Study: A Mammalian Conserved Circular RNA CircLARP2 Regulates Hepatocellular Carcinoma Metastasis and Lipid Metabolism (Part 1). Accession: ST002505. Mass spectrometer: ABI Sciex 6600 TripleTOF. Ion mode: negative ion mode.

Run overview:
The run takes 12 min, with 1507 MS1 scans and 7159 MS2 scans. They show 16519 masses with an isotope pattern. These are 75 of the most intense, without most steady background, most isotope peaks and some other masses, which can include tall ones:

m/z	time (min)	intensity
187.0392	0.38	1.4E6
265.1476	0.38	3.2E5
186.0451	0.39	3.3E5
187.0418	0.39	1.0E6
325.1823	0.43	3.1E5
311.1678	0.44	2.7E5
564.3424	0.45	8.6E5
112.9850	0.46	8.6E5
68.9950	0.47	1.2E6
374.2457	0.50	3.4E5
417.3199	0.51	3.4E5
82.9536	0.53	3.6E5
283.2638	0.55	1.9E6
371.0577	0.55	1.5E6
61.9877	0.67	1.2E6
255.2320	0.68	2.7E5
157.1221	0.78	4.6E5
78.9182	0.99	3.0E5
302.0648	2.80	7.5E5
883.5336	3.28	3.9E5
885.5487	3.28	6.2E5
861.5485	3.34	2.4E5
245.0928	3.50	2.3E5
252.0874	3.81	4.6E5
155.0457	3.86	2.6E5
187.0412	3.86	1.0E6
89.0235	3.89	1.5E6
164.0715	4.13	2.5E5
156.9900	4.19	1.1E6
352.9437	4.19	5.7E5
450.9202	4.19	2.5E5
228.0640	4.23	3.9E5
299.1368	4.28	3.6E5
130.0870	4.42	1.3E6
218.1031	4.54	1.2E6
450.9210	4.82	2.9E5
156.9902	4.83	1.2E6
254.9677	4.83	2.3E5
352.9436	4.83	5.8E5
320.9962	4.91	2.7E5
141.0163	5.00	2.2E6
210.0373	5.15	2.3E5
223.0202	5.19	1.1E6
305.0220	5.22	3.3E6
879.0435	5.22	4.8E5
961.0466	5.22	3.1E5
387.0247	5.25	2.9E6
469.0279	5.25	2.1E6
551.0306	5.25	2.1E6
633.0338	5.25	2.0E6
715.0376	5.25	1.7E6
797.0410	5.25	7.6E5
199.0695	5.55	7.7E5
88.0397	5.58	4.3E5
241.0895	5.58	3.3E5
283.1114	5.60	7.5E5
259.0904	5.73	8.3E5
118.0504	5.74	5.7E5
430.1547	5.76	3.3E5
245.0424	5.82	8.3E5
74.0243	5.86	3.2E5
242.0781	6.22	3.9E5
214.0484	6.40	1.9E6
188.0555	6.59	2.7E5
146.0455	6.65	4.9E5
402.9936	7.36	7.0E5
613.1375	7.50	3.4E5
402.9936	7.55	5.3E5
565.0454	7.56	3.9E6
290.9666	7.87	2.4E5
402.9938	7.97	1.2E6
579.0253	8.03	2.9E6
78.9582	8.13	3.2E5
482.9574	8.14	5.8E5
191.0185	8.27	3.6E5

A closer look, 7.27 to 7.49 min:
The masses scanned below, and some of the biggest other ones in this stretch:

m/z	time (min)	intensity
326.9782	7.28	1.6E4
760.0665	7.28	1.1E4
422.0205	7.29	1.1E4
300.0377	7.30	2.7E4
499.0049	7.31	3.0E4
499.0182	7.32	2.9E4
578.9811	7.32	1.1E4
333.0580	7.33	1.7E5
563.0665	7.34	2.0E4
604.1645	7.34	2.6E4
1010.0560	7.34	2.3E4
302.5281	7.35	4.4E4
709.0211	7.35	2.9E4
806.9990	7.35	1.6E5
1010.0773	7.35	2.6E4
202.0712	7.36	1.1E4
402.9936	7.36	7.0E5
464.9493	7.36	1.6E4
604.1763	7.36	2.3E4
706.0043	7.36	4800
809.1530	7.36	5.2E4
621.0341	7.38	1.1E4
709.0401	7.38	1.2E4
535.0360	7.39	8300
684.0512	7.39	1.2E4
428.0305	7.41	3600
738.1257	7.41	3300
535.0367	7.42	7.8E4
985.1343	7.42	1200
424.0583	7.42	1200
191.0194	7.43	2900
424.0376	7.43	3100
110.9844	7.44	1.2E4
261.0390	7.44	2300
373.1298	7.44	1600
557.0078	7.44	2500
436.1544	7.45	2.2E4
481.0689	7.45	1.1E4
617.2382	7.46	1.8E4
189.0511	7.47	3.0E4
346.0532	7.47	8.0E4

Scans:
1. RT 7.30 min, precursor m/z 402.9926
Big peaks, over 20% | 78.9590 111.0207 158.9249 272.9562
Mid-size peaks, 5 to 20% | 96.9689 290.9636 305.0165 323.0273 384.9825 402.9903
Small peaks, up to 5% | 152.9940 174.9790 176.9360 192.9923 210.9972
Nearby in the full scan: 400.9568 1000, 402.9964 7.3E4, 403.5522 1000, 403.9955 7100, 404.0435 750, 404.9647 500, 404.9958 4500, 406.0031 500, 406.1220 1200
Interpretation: [M-H]- of Uridine 5'-diphosphate (C9H14N2O12P2); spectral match. O=c1ccn(C2OC(COP(=O)(O)OP(=O)(O)O)C(O)C2O)c(=O)[nH]1.
Annotated peaks:
78.9590: O3P- metaphosphate
96.9689: H2O4P- dihydrogen phosphate
174.9790: C5H4O5P-
192.9923: C4H7N2O3P2-
305.0165: C9H10N2O8P- (piece *P(=O)(O)OCC1OC(n2ccc(=O)[nH]c2=O)C(O)C1O)
323.0273: C9H12N2O9P- (piece *OP(=O)(O)OCC1OC(n2ccc(=O)[nH]c2=O)C(O)C1O)
384.9825: C9H11N2O11P2- (H2O lost)
402.9903: precursor

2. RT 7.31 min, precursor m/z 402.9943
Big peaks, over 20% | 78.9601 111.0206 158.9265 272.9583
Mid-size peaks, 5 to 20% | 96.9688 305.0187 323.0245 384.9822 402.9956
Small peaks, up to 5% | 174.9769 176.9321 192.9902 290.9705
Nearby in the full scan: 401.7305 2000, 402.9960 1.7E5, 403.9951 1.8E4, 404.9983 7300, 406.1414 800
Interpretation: Putatively Uridine 5'-diphosphate (C9H14N2O12P2, [M-H]-): O=c1ccn(C2OC(COP(=O)(O)OP(=O)(O)O)C(O)C2O)c(=O)[nH]1 Regioisomers cannot be ruled out by MS2.
Annotated peaks:
78.9601: O3P- metaphosphate
96.9688: H2O4P- dihydrogen phosphate
192.9902: C5H6O6P-
305.0187: C9H10N2O8P- (piece *P(=O)(O)OCC1OC(n2ccc(=O)[nH]c2=O)C(O)C1O)
323.0245: C9H12N2O9P- (piece *OP(=O)(O)OCC1OC(n2ccc(=O)[nH]c2=O)C(O)C1O)
384.9822: C9H11N2O11P2- (H2O lost)
402.9956: precursor

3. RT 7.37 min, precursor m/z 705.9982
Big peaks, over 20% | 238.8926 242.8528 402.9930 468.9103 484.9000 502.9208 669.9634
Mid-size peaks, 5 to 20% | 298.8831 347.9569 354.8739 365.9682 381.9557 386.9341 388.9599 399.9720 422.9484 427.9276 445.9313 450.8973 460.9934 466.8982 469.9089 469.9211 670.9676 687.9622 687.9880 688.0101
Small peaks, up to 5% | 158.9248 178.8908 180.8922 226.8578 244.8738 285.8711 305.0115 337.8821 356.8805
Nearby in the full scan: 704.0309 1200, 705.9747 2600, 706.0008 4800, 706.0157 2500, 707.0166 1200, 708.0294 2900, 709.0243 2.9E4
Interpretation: Mass differences fit C8H13NO5 to 502.9208. Formula candidates: C27H18BrFN3O14-, score 0.08. The spectrum may be mixed.

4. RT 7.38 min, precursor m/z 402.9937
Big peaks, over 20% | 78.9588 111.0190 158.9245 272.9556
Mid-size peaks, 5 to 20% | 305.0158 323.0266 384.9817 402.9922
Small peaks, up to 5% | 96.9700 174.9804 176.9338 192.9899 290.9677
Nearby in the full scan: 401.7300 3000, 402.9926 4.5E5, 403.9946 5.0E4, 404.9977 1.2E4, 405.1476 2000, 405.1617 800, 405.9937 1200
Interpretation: C9H14N2O12P2, seen as [M-H]-. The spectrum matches Uridine 5'-diphosphate, c1cn(C2OC(COP(=O)(O)OP(=O)(O)O)C(O)C2O)c(=O)[nH]c1=O (MSI level 2). No standard was run, so an isomer is possible.
Annotated peaks:
78.9588: O3P- metaphosphate
96.9700: H2O4P- dihydrogen phosphate
111.0190: C4H3N2O2- (piece *n1ccc(=O)[nH]c1=O)
174.9804: C5H4O5P-
192.9899: C5H6O6P-
290.9677: C5H9O10P2- (piece *C1OC(COP(=O)(O)OP(=O)(O)O)C(O)C1O)
305.0158: C9H10N2O8P- (piece *P(=O)(O)OCC1OC(n2ccc(=O)[nH]c2=O)C(O)C1O)
323.0266: C9H12N2O9P- (piece *OP(=O)(O)OCC1OC(n2ccc(=O)[nH]c2=O)C(O)C1O)
384.9817: C9H11N2O11P2- (H2O lost)
402.9922: precursor

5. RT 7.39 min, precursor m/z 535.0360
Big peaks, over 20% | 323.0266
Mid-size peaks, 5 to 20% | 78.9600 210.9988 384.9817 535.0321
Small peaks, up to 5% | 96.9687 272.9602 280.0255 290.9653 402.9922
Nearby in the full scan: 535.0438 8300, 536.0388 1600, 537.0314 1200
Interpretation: Likely formula C14H22N2O16P2 ([M-H]-, ion C14H21N2O16P2-). Likely class: Pyrimidine nucleotides.
Annotated peaks:
78.9600: O3P-
96.9687: H2O4P-
535.0321: precursor

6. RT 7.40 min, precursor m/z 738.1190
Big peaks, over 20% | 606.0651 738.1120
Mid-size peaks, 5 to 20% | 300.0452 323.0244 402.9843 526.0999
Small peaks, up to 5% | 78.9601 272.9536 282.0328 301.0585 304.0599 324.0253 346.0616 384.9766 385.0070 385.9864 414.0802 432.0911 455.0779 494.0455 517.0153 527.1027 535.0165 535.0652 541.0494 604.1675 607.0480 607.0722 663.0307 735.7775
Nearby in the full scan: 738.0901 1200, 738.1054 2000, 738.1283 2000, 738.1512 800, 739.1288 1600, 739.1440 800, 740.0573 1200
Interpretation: Tentative composition C22H34N3O21P2-. A better scan would help confirm this.
Annotated peaks:
663.0307: C20H25O21P2- (C2H9N3 lost)
738.1120: precursor

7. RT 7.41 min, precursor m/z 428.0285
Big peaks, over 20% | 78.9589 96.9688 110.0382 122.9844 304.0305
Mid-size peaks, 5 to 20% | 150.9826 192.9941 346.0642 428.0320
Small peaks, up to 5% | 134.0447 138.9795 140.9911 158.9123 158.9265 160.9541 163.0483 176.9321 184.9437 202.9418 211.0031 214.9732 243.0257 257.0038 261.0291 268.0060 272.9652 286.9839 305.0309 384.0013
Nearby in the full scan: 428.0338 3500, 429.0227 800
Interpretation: Likely formula C11H17N3O11P2 ([M-H]-, ion C11H16N3O11P2-).
Ranked candidates for C11H17N3O11P2 [M-H]-:
C=COP(=O)(O)OP(=O)(O)OCC1OC(n2ccc(N)nc2=O)C(O)C1O (in silico), p=0.22
something else, p=0.78
Annotated peaks:
78.9589: O3P-
96.9688: H2O4P-
122.9844: C2H4O4P-
134.0447: C4H8NO4-
138.9795: C2H4O5P-
211.0031: C4H9N2O4P2-
384.0013: C9H12N3O10P2- (C2H4O lost)

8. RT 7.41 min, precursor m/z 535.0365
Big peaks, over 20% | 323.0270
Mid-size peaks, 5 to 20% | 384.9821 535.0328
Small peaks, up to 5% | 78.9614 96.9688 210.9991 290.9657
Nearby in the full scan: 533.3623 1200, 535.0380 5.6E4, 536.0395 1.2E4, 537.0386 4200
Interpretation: Likely formula C14H22N2O16P2 ([M-H]-, ion C14H21N2O16P2-). Likely class: Pyrimidine nucleotides.

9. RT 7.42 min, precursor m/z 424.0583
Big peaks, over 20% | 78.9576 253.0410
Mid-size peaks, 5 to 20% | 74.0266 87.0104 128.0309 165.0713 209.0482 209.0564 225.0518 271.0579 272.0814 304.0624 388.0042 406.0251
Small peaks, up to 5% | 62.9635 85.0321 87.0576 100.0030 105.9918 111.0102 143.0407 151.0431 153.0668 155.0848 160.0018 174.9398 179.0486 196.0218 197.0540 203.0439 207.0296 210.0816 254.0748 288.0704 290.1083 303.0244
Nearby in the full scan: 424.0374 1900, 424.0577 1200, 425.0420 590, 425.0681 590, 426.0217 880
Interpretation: Tentative composition C12H20NNaO12P-. This ion alone may not settle the call. The spectrum may be mixed.
Annotated peaks:
78.9576: O3P-
100.0030: C3H2NO3-
128.0309: C3H7NNaO3-
174.9398: C2HNaO6P-
196.0218: C6H7NNaO5-
203.0439: C6H13NaO4P-
207.0296: C10H7O5-
304.0624: C9H15NNaO9- (C3H5O3P lost)

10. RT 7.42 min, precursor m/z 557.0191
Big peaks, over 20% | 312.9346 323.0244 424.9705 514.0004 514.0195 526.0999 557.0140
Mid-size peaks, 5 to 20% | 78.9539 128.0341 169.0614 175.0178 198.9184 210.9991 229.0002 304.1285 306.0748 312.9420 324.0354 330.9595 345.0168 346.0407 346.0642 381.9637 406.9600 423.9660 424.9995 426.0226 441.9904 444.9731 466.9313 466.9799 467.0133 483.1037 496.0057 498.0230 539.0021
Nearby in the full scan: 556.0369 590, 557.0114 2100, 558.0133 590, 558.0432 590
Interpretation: Likely formula C14H22N2O16P2 ([M+Na-2H]-, ion C14H20N2NaO16P2-). This ion alone may not settle the call.
Annotated peaks:
128.0341: C5H6NO3-
198.9184: C2HO7P2-
306.0748: C11H17NO7P-
539.0021: C14H18N2NaO15P2- (H2O lost)
557.0140: precursor

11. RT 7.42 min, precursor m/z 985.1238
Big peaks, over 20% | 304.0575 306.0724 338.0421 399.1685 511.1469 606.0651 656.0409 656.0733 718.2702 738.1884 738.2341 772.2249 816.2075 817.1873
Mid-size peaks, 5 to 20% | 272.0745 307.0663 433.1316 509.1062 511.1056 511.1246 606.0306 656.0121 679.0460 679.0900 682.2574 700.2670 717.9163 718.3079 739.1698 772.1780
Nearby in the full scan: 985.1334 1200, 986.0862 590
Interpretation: Tentative composition C42H33O28-. A better scan would help confirm this.

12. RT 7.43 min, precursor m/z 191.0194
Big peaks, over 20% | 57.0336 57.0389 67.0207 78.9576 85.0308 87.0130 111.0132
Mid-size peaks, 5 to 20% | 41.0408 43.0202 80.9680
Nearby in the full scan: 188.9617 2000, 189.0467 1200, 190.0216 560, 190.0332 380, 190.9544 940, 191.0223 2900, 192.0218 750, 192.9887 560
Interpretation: Fragments with one fitting formula: 57.0336 C3H5O-, 43.0202 C2H3O-.

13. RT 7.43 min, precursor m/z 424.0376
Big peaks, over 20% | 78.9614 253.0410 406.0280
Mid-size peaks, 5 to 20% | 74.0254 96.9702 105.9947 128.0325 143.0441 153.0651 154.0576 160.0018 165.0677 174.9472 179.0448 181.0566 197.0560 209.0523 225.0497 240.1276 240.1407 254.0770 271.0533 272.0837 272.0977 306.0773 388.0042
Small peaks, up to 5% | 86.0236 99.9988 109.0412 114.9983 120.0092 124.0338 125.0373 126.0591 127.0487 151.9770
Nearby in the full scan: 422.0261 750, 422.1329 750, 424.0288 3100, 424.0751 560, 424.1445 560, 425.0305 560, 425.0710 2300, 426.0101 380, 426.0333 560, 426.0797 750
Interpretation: Mass differences fit H2O to 406.0280. Fragments with one fitting formula: 74.0254 C2H4NO2-.

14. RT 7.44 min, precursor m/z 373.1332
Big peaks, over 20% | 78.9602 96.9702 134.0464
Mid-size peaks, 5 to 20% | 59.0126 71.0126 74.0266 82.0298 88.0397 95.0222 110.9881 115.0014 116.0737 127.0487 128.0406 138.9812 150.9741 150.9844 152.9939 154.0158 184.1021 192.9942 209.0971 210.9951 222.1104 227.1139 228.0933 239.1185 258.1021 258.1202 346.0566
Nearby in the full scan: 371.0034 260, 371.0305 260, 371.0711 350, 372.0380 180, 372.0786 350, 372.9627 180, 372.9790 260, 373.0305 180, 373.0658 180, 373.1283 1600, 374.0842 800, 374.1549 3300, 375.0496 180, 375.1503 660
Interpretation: Fragments with one fitting formula: 88.0397 C3H6NO2-, 82.0298 C4H4NO-, 71.0126 C3H3O2-, 59.0126 C2H3O2-.

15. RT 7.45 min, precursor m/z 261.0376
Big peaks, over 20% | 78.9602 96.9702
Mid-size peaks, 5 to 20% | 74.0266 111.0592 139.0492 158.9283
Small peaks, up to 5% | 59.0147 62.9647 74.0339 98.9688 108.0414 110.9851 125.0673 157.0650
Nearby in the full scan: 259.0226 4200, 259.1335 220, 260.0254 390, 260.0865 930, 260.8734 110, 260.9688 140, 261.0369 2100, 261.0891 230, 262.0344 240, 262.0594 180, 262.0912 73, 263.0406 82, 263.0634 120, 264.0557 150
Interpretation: Likely formula C6H15O9P ([M-H]-, ion C6H14O9P-). Likely class: Organic phosphoric acids and derivatives.
Ranked candidates for C6H15O9P [M-H]-:
Sorbitol-6-phosphate, O=P(O)(O)OCC(O)C(O)C(O)C(O)CO, p=0.19
something else, p=0.81
Annotated peaks:
78.9602: O3P- (C6H14O6 lost)
96.9702: H2O4P- (C6H12O5 lost)

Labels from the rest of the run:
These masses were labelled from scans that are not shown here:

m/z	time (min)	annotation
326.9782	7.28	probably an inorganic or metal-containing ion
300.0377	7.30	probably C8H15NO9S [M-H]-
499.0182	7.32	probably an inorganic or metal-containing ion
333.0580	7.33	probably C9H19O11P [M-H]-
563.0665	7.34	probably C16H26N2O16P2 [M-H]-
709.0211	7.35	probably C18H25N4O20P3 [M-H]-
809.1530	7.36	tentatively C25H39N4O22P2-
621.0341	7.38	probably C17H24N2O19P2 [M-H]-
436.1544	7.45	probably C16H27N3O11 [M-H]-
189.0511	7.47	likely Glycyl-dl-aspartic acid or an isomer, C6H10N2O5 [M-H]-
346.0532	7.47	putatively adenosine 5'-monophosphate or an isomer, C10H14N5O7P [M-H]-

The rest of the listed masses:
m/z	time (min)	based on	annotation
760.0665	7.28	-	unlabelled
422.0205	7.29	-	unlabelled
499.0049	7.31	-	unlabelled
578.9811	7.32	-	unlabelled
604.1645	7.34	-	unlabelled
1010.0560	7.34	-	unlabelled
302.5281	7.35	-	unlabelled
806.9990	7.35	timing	probably [2M-H]- of the molecule that gives 402.9936 (putatively Uridine 5'-diphosphate)
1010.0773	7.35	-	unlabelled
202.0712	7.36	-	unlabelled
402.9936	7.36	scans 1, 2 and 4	putatively Uridine 5'-diphosphate, C9H14N2O12P2 [M-H]-
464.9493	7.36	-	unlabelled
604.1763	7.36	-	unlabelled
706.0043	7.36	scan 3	unlabelled
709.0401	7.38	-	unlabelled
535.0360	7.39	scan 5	probably C14H22N2O16P2 [M-H]-
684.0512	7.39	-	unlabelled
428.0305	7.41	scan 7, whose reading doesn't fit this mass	unlabelled
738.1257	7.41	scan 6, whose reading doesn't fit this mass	unlabelled
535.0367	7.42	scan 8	probably C14H22N2O16P2 [M-H]-
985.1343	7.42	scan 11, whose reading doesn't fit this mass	unlabelled
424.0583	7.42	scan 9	tentatively C12H20NNaO12P- (the spectrum may be mixed)
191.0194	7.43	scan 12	unlabelled
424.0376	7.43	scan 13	unlabelled
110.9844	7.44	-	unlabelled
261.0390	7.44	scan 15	probably C6H15O9P [M-H]-
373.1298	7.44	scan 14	unlabelled
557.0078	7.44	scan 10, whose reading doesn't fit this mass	unlabelled
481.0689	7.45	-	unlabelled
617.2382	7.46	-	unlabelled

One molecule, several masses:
- At 7.36 min, 2 masses probably come from one molecule, putatively Uridine 5'-diphosphate (C9H14N2O12P2): 402.9936 [M-H]- and 806.9990 [2M-H]-.